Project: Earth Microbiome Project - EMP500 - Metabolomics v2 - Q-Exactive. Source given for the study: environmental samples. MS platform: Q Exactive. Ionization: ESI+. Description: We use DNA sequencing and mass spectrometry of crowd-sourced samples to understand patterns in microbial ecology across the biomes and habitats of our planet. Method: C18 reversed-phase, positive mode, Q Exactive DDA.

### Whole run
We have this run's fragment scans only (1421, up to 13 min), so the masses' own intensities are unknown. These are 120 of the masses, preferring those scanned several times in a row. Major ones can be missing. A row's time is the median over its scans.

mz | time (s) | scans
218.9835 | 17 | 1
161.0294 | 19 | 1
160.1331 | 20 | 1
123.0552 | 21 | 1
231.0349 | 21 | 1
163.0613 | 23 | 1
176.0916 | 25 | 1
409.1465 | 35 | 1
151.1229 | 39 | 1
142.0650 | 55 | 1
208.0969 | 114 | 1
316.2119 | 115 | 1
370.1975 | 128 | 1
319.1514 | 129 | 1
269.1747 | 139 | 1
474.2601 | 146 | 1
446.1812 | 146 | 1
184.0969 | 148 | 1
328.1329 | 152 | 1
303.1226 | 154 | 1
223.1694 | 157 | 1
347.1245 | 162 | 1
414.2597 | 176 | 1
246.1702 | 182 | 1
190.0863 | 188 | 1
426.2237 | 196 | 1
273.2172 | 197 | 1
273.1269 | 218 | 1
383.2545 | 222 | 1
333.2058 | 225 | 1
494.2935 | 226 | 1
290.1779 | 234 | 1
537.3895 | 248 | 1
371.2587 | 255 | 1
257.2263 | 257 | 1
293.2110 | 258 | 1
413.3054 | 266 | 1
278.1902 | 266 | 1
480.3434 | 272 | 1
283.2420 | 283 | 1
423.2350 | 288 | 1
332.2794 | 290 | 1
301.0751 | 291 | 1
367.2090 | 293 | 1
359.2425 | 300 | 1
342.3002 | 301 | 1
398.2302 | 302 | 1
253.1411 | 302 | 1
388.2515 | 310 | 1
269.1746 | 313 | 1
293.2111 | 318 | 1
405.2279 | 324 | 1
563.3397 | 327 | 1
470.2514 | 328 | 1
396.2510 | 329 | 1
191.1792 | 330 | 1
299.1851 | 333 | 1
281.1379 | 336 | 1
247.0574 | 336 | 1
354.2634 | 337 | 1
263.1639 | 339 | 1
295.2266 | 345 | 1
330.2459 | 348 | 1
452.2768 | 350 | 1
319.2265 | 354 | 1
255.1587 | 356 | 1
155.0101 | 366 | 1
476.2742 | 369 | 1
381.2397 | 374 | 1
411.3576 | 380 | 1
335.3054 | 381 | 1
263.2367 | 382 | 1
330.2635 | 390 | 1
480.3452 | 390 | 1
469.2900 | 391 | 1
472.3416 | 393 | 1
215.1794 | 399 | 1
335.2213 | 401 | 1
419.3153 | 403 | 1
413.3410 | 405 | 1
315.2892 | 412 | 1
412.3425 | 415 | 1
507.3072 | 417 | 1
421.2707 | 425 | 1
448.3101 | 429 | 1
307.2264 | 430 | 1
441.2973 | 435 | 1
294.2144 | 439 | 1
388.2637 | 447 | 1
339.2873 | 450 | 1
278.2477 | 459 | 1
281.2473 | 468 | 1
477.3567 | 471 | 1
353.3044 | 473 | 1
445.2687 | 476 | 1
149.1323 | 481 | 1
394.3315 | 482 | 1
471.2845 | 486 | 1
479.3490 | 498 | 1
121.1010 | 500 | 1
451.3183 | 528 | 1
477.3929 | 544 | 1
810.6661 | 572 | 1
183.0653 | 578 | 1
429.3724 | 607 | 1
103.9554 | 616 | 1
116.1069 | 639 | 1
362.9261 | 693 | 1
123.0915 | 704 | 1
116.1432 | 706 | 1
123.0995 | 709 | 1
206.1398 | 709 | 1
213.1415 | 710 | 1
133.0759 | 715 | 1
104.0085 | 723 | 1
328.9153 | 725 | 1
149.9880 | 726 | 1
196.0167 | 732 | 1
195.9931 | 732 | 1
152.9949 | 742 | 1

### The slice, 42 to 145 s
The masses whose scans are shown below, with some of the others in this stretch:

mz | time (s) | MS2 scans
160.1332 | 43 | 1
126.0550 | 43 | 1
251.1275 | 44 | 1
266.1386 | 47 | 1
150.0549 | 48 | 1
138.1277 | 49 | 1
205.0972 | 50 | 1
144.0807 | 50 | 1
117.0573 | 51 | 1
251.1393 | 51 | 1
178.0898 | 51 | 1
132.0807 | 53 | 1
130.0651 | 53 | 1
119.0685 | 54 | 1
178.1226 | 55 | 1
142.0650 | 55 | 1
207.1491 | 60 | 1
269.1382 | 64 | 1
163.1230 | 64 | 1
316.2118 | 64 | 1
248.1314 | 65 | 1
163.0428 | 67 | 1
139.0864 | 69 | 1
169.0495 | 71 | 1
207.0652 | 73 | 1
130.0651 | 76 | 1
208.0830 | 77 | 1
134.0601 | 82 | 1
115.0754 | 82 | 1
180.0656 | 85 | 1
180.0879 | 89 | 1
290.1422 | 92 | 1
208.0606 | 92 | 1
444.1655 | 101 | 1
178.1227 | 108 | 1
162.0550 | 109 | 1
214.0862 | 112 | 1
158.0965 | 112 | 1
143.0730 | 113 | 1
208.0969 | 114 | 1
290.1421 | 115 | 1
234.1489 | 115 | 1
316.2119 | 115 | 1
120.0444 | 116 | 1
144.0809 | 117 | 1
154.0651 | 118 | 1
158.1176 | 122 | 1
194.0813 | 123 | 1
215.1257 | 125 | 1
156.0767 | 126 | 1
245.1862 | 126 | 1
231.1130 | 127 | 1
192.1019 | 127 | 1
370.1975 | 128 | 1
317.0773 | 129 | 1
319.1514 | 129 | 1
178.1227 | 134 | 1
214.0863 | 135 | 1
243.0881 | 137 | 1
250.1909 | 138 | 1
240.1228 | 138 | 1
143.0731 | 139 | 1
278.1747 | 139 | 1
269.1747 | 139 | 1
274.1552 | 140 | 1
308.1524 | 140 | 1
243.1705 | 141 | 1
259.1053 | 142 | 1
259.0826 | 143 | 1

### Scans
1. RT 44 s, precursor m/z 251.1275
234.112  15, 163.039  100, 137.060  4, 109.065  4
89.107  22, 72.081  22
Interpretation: Likely formula C14H18O4 ([M+H]+, ion C14H19O4+). Likely class: Cinnamic acids and derivatives.
Chance of each structure for C14H18O4 [M+H]+: 1-(3,4-dihydroxyphenyl)-5-hydroxyoct-1-en-3-one, CCCC(O)CC(=O)C=Cc1ccc(O)c(O)c1, p=0.38; 1-(3,4-dihydroxyphenyl)-8-hydroxyoct-1-en-3-one, O=C(C=Cc1ccc(O)c(O)c1)CCCCCO, p=0.03; not listed, p=0.59
Peak assignments: 109.065 = C7H9O+; 137.060 = C8H9O2+; 163.039 = C9H7O3+

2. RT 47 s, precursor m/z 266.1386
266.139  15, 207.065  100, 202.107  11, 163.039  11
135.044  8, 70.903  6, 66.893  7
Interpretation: Ion formula C14H20NO4+; adduct and structure open.
Peak assignments: 135.044 = C8H7O2+; 163.039 = C9H7O3+; 202.107 = C9H16NO4+; 207.065 = C11H11O4+; 266.139 = C14H20NO4+ precursor

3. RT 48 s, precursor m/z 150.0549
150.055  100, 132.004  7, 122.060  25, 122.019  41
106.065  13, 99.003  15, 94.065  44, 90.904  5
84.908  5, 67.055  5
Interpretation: Ion formula C8H8NO2+; adduct and structure open.
Chance of each structure for C8H9NO3 [M+H-H2O]+: Pyridoxal, Cc1ncc(CO)c(C=O)c1O, p=0.25; not listed, p=0.75
Peak assignments: 67.055 = C5H7+; 94.065 = C6H8N+; 106.065 = C7H8N+; 122.060 = C7H8NO+; 150.055 = C8H8NO2+ precursor

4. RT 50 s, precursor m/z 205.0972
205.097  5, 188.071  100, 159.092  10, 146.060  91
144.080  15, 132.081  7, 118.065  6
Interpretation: [M+H]+ of Tryptophan (C11H12N2O2); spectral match. NC(Cc1c[nH]c2ccccc12)C(=O)O Alternative with the same formula: O=C(O)CNCc1c[nH]c2ccccc12. Compound class: Organoheterocyclic compounds > Indoles and derivatives.
Peak assignments: 118.065 = C8H8N+; 132.081 = C9H10N+; 144.080 = C10H10N+; 146.060 = C9H8NO+; 159.092 = C10H11N2+; 188.071 = C11H10NO2+; 205.097 = C11H13N2O2+ precursor

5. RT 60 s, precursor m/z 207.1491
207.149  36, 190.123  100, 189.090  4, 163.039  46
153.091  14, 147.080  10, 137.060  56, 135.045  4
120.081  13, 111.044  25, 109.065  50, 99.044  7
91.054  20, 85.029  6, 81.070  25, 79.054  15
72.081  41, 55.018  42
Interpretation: Likely formula C12H18N2O ([M+H]+, ion C12H19N2O+). Likely class: Benzene and substituted derivatives.
Chance of each structure for C12H18N2O [M+H]+: N-(4-aminobutyl)-2-phenylacetamide, NCCCCNC(=O)Cc1ccccc1 (in silico), p=0.20; N-(4-aminobutyl)-4-methylbenzamide, Cc1ccc(C(=O)NCCCCN)cc1 (in silico), p=0.03; not listed, p=0.77
Peak assignments: 55.018 = C3H3O+; 72.081 = C4H10N+; 79.054 = C6H7+; 81.070 = C6H9+; 91.054 = C7H7+; 109.065 = C7H9O+; 120.081 = C8H10N+; 147.080 = C10H11O+; 190.123 = C12H16NO+; 207.149 = C12H19N2O+ precursor

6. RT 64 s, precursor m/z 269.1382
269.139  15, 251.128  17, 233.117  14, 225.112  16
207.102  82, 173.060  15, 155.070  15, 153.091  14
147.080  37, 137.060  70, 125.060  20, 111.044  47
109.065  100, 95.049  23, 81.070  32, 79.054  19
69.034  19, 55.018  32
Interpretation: Ion formula C14H21O5+; adduct and structure open.
Peak assignments: 55.018 = C3H3O+; 69.034 = C4H5O+; 79.054 = C6H7+; 81.070 = C6H9+; 95.049 = C6H7O+; 109.065 = C7H9O+; 111.044 = C6H7O2+; 125.060 = C7H9O2+; 137.060 = C8H9O2+; 147.080 = C10H11O+; 153.091 = C9H13O2+; 155.070 = C8H11O3+; 173.060 = C11H9O2+; 207.102 = C12H15O3+; 225.112 = C12H17O4+; 233.117 = C14H17O3+; 251.128 = C14H19O4+; 269.139 = C14H21O5+ precursor

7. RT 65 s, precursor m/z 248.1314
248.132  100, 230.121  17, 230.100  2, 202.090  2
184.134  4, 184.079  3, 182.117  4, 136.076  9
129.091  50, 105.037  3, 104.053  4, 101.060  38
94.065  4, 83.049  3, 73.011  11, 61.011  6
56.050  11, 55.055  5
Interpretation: Ion formula probably C11H22NO3S+.
Peak assignments: 55.055 = C4H7+; 56.050 = C3H6N+; 61.011 = C2H5S+; 73.011 = C3H5S+; 83.049 = C5H7O+; 94.065 = C6H8N+; 101.060 = C5H9O2+; 104.053 = C4H10NS+; 105.037 = C4H9OS+; 129.091 = C7H13O2+; 136.076 = C8H10NO+; 182.117 = C10H16NO2+; 184.079 = C9H14NOS+; 184.134 = C10H18NO2+; 202.090 = C9H16NO2S+; 230.121 = C11H20NO2S+; 248.132 = C11H22NO3S+ precursor

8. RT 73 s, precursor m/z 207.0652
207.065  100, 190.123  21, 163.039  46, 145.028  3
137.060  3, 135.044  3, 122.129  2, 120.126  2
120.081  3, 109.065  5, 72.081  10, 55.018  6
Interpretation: Ion formula C11H11O4+; adduct and structure open.
Peak assignments: 55.018 = C3H3O+; 109.065 = C7H9O+; 135.044 = C8H7O2+; 137.060 = C8H9O2+; 145.028 = C9H5O2+; 163.039 = C9H7O3+; 207.065 = C11H11O4+ precursor

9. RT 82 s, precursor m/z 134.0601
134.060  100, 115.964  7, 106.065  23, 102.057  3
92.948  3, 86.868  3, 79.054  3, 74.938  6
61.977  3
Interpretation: Ion formula C8H8NO+; adduct and structure open.
Peak assignments: 79.054 = C6H7+; 106.065 = C7H8N+; 134.060 = C8H8NO+ precursor

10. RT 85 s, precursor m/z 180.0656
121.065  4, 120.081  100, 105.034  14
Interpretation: Ion formula C9H10NO3+; adduct and structure open.
Peak assignments: 105.034 = C7H5O+; 121.065 = C8H9O+

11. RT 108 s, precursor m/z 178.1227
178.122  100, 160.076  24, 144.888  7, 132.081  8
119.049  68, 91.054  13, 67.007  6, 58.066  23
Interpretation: Ion formula C11H16NO+; adduct and structure open.
Chance of each structure for C11H16NO [M]+: trimethyl(phenacyl)azanium, C[N+](C)(C)CC(=O)c1ccccc1, p=0.19; [(E)-2-(4-hydroxyphenyl)ethenyl]-trimethylazanium, C[N+](C)(C)C=Cc1ccc(O)cc1, p=0.06; trimethyl-(4-methylbenzoyl)azanium, Cc1ccc(C(=O)[N+](C)(C)C)cc1, p=0.06; (2-formylphenyl)methyl-trimethylazanium, C[N+](C)(C)Cc1ccccc1C=O, p=0.04; not listed, p=0.65
Peak assignments: 58.066 = C3H8N+; 91.054 = C7H7+; 119.049 = C8H7O+; 132.081 = C9H10N+; 178.122 = C11H16NO+ precursor

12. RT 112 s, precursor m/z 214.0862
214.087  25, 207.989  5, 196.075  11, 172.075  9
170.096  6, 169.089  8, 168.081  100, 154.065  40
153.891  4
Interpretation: Likely formula C13H11NO2 ([M+H]+, ion C13H12NO2+).
Peak assignments: 154.065 = C11H8N+; 168.081 = C12H10N+; 170.096 = C12H12N+; 172.075 = C11H10NO+; 196.075 = C13H10NO+; 214.087 = C13H12NO2+ precursor

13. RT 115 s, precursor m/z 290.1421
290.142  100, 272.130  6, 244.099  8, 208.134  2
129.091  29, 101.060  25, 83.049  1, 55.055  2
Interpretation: Ion formula probably C13H24NO4S+.
Peak assignments: 55.055 = C4H7+; 83.049 = C5H7O+; 101.060 = C5H9O2+; 129.091 = C7H13O2+; 208.134 = C12H18NO2+; 244.099 = C11H18NO3S+; 290.142 = C13H24NO4S+ precursor

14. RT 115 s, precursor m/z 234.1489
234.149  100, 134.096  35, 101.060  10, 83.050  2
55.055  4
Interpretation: Ion formula C14H20NO2+; adduct and structure open.
Chance of each structure: O=C(O)CCCC[n+]1ccc2c(c1)CCCC2 as [M]+ (in silico), p=0.08; 4-(3,4-dihydro-1H-isoquinolin-2-yl)pentanoic acid, CC(CCC(=O)O)N1CCc2ccccc2C1 as [M+H]+, p=0.03; O=C(O)CCCC[n+]1cccc2c1CCCC2 as [M]+ (in silico), p=0.03; not listed, p=0.86
Peak assignments: 55.055 = C4H7+; 83.050 = C5H7O+; 101.060 = C5H9O2+; 134.096 = C9H12N+; 234.149 = C14H20NO2+ precursor

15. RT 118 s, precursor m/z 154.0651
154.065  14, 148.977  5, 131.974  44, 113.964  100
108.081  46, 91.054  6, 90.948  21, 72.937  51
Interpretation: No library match. Formula: undetermined.

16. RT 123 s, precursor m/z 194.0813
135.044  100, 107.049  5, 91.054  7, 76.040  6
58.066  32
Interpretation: Ion formula C10H12NO3+; adduct and structure open.
Chance of each structure for C10H11NO3 [M+H]+: Phenylacetylglycine, O=C(O)CNC(=O)Cc1ccccc1, p=0.22; not listed, p=0.78
Peak assignments: 58.066 = C3H8N+; 76.040 = C2H6NO2+; 91.054 = C7H7+; 107.049 = C7H7O+; 135.044 = C8H7O2+

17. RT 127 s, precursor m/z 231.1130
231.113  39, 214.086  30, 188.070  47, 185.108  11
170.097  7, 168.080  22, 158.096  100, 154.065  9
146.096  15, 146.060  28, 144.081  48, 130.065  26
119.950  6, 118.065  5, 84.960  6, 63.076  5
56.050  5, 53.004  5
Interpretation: C13H14N2O2, seen as [M+H]+. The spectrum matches Tetrahydroharman-3-carboxylic acid, CC1NC(C(=O)O)Cc2c1[nH]c1ccccc21 (MSI level 2). Compound class: Alkaloids and derivatives > Harmala alkaloids.
Peak assignments: 56.050 = C3H6N+; 118.065 = C8H8N+; 130.065 = C9H8N+ indolylmethyl (quinolinium); 144.081 = C10H10N+; 146.060 = C9H8NO+; 154.065 = C11H8N+; 158.096 = C11H12N+; 168.080 = C12H10N+; 170.097 = C12H12N+; 185.108 = C12H13N2+; 188.070 = C11H10NO2+; 214.086 = C13H12NO2+; 231.113 = C13H15N2O2+ precursor

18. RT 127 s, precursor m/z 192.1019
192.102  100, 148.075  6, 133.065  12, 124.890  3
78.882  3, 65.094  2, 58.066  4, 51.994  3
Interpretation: Ion formula C11H14NO2+; adduct and structure open.
Peak assignments: 51.994 = C3O+•; 58.066 = C3H8N+; 133.065 = C9H9O+; 148.075 = C9H10NO+; 192.102 = C11H14NO2+ precursor

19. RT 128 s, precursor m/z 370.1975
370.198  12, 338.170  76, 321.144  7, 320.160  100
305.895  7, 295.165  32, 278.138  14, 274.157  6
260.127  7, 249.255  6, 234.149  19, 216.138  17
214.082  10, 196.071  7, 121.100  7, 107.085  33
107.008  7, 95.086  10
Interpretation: Likely formula C17H27N3O6 ([M+H]+, ion C17H28N3O6+). This scan alone may not settle the call.
Chance of each structure for C17H27N3O6 [M+H]+: O=C(O)CCCCCCCCC(O)C(=O)NC(Cc1cnc[nH]1)C(=O)O (in silico), p=0.06; O=C(O)CCCCCCCC(O)CC(=O)NC(Cc1cnc[nH]1)C(=O)O (in silico), p=0.04; not listed, p=0.90
Peak assignments: 95.086 = C7H11+; 107.085 = C8H11+; 121.100 = C9H13+; 196.071 = C8H10N3O3+; 214.082 = C8H12N3O4+; 216.138 = C14H18NO+; 234.149 = C14H20NO2+; 278.138 = C15H20NO4+; 295.165 = C15H23N2O4+; 320.160 = C16H22N3O4+; 321.144 = C16H21N2O5+; 338.170 = C16H24N3O5+; 370.198 = C17H28N3O6+ precursor

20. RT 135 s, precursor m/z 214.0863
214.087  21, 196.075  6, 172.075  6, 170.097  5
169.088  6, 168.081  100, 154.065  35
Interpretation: Likely formula C13H11NO2 ([M+H]+, ion C13H12NO2+).
Peak assignments: 154.065 = C11H8N+; 168.081 = C12H10N+; 170.097 = C12H12N+; 172.075 = C11H10NO+; 196.075 = C13H10NO+; 214.087 = C13H12NO2+ precursor

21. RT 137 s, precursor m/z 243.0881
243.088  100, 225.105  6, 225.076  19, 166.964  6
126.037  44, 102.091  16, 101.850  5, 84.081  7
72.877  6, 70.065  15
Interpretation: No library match. Formula: undetermined. Low-mass fragments fit 102.091 C5H12NO+, 84.081 C5H10N+, 70.065 C4H8N+.

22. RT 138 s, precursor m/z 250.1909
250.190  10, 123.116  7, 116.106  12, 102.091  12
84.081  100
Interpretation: Likely formula C14H23N3O ([M+H]+, ion C14H24N3O+). This scan alone may not settle the call.
Chance of each structure for C14H23N3O [M+H]+: N-[3-(4-aminobutylamino)propyl]benzamide, NCCCCNCCCNC(=O)c1ccccc1 (in silico), p=0.14; N-[4-(3-aminopropylamino)butyl]benzamide, NCCCNCCCCNC(=O)c1ccccc1, p=0.03; not listed, p=0.83
Peak assignments: 84.081 = C5H10N+; 102.091 = C5H12NO+; 116.106 = C6H14NO+; 123.116 = C9H15+; 250.190 = C14H24N3O+ precursor

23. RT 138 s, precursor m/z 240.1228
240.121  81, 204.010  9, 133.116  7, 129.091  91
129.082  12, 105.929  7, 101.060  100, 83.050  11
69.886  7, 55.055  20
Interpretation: Ion formula probably C12H18NO4+.
Peak assignments: 55.055 = C4H7+; 83.050 = C5H7O+; 101.060 = C5H9O2+; 129.091 = C7H13O2+; 240.121 = C12H18NO4+ precursor

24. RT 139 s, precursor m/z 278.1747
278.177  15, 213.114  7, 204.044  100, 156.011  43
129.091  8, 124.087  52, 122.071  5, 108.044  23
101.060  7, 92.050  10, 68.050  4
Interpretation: Ion formula probably C16H24NO3+. Much of the strong signal is not assigned to this ion.

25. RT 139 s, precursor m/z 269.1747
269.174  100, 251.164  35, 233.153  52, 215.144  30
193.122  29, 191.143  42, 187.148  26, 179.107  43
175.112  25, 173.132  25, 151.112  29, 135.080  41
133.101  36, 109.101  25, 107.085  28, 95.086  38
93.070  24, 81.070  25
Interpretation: Likely formula C15H24O4 ([M+H]+, ion C15H25O4+).
Chance of each structure for C15H24O4 [M+H]+: Deoxydihydro-artemisinin, CC1CCC2C(C)C(O)OC3OC4(C)CCC1C32O4, p=0.10; CC1CCC2C(C)COC3OC4(C)CCC1C32OO4, p=0.03; not listed, p=0.87
Peak assignments: 81.070 = C6H9+; 93.070 = C7H9+; 95.086 = C7H11+; 107.085 = C8H11+; 109.101 = C8H13+; 133.101 = C10H13+; 135.080 = C9H11O+; 151.112 = C10H15O+; 173.132 = C13H17+; 175.112 = C12H15O+; 179.107 = C11H15O2+; 187.148 = C14H19+; 191.143 = C13H19O+; 193.122 = C12H17O2+; 215.144 = C15H19O+; 233.153 = C15H21O2+; 251.164 = C15H23O3+; 269.174 = C15H25O4+ precursor

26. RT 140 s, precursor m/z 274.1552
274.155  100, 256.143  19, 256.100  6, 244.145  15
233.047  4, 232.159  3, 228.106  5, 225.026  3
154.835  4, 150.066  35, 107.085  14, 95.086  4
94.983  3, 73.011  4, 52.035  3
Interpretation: Likely formula C15H19N3O2 ([M+H]+, ion C15H20N3O2+).
Chance of each structure for C15H19N3O2 [M+H]+: O=c1[nH]c2ccc(NC3CCOC34CCCC4)cc2[nH]1 (in silico), p=0.12; CC1(C)C(Nc2ccc3[nH]c(=O)[nH]c3c2)C2CCOC21, p=0.03; not listed, p=0.85
Peak assignments: 95.086 = C7H11+; 107.085 = C8H11+; 150.066 = C7H8N3O+; 244.145 = C14H18N3O+; 274.155 = C15H20N3O2+ precursor

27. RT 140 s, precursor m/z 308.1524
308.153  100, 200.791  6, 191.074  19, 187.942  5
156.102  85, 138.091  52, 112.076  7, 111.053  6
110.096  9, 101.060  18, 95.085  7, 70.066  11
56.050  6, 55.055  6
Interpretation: A weak lead: FA 11:1;O amide of taurine, C13H25NO5S, [M+H]+. This scan alone may not settle the call.
Peak assignments: 55.055 = C4H7+; 56.050 = C3H6N+; 70.066 = C4H8N+; 95.085 = C7H11+; 101.060 = C5H9O2+; 110.096 = C7H12N+; 112.076 = C6H10NO+; 138.091 = C8H12NO+; 156.102 = C8H14NO2+; 191.074 = C8H15O3S+; 308.153 = C13H26NO5S+ precursor

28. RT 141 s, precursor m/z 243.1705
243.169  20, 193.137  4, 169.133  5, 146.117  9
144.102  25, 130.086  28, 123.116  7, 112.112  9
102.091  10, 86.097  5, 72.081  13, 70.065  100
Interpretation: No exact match. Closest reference: H-Pro-Val-OH, CC(C)C(NC(=O)C1CCCN1)C(=O)O ([M+H]+ 215.1390), shifted by +28.0313 (+C2H4). Ion C12H23N2O3+, neutral C12H22N2O3. The link is tentative.
Peak assignments: 70.065 = C4H8N+; 72.081 = C4H10N+; 86.097 = C5H12N+; 102.091 = C5H12NO+; 112.112 = C7H14N+; 130.086 = C6H12NO2+; 144.102 = C7H14NO2+; 146.117 = C7H16NO2+; 169.133 = C9H17N2O+; 243.169 = C12H23N2O3+ precursor

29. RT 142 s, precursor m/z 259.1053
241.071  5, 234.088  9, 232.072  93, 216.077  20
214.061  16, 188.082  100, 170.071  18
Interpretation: Ion formula C12H16N2NaO3+; adduct and structure open. This ion alone may not settle the call.

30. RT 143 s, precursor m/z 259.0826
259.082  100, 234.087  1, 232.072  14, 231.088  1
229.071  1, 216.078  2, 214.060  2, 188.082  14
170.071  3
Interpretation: Likely formula C12H10N4O3 ([M+H]+, ion C12H11N4O3+). Likely class: Pteridines and derivatives.
Chance of each structure for C12H10N4O3 [M+H]+: 8-methoxy-7-methyl-1H-benzo[g]pteridine-2,4-dione, COc1cc2nc3[nH]c(=O)[nH]c(=O)c3nc2cc1C, p=0.10; 11-hydroxylumichrome, Cc1cc2nc3[nH]c(=O)[nH]c(=O)c3nc2cc1CO, p=0.07; not listed, p=0.83
Peak assignments: 170.071 = C10H8N3+; 188.082 = C10H10N3O+; 214.060 = C11H8N3O2+; 229.071 = C11H9N4O2+; 231.088 = C11H11N4O2+; 232.072 = C11H10N3O3+; 259.082 = C12H11N4O3+ precursor

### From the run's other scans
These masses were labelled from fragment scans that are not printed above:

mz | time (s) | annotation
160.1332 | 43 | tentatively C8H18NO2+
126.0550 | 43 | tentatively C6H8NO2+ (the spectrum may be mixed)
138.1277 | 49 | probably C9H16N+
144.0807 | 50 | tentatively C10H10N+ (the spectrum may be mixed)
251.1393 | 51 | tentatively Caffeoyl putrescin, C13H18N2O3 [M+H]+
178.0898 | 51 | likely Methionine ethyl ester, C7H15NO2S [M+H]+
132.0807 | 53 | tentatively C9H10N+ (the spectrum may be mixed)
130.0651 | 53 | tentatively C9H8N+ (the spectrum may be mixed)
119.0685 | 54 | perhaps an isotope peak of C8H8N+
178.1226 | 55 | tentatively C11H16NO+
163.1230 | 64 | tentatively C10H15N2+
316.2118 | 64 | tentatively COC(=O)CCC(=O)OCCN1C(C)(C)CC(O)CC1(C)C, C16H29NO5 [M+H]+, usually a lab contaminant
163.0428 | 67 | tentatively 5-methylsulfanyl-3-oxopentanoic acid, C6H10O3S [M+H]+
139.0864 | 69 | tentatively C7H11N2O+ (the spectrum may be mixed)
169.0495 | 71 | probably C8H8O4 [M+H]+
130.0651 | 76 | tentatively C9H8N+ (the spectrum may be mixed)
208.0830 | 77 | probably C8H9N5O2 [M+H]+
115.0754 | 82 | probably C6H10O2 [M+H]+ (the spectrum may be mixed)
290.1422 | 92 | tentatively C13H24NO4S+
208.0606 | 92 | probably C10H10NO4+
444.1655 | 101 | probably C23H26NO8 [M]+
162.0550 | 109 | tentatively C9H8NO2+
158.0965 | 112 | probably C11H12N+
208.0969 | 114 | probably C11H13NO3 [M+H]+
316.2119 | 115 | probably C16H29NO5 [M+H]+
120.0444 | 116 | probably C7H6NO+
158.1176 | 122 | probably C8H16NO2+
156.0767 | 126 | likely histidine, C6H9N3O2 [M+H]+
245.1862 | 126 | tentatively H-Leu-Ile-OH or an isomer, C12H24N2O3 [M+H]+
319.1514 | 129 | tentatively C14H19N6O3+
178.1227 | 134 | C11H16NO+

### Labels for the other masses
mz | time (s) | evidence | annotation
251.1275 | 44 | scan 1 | probably C14H18O4 [M+H]+
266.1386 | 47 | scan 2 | C14H20NO4+
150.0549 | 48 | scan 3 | C8H8NO2+
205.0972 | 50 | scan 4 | putatively Tryptophan or an isomer, C11H12N2O2 [M+H]+
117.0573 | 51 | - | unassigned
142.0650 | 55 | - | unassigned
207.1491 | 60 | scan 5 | probably C12H18N2O [M+H]+
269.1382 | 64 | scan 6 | C14H21O5+
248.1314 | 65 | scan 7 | tentatively C11H22NO3S+
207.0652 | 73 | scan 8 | C11H11O4+
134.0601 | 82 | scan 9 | C8H8NO+
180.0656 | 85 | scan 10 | C9H10NO3+
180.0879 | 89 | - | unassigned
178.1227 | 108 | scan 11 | C11H16NO+
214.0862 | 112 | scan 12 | probably C13H11NO2 [M+H]+
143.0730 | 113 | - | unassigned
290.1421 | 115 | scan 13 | tentatively C13H24NO4S+
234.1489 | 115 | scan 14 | C14H20NO2+
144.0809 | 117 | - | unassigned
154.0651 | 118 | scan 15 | unassigned
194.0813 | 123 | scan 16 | C10H12NO3+
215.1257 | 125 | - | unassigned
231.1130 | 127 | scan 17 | putatively Tetrahydroharman-3-carboxylic acid, C13H14N2O2 [M+H]+
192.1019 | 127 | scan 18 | C11H14NO2+
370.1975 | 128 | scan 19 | probably C17H27N3O6 [M+H]+
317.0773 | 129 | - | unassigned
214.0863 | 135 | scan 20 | probably C13H11NO2 [M+H]+
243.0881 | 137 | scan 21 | unassigned
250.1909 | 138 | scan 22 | probably C14H23N3O [M+H]+
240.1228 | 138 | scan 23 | tentatively C12H18NO4+
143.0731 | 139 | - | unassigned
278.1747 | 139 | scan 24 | tentatively C16H24NO3+ (the spectrum may be mixed)
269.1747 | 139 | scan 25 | probably C15H24O4 [M+H]+
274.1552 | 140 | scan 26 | probably C15H19N3O2 [M+H]+
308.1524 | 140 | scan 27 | tentatively FA 11:1;O amide of taurine, C13H25NO5S [M+H]+
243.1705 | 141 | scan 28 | probably C12H22N2O3 [M+H]+
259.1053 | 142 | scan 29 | probably C12H16N2NaO3+
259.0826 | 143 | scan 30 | probably C12H10N4O3 [M+H]+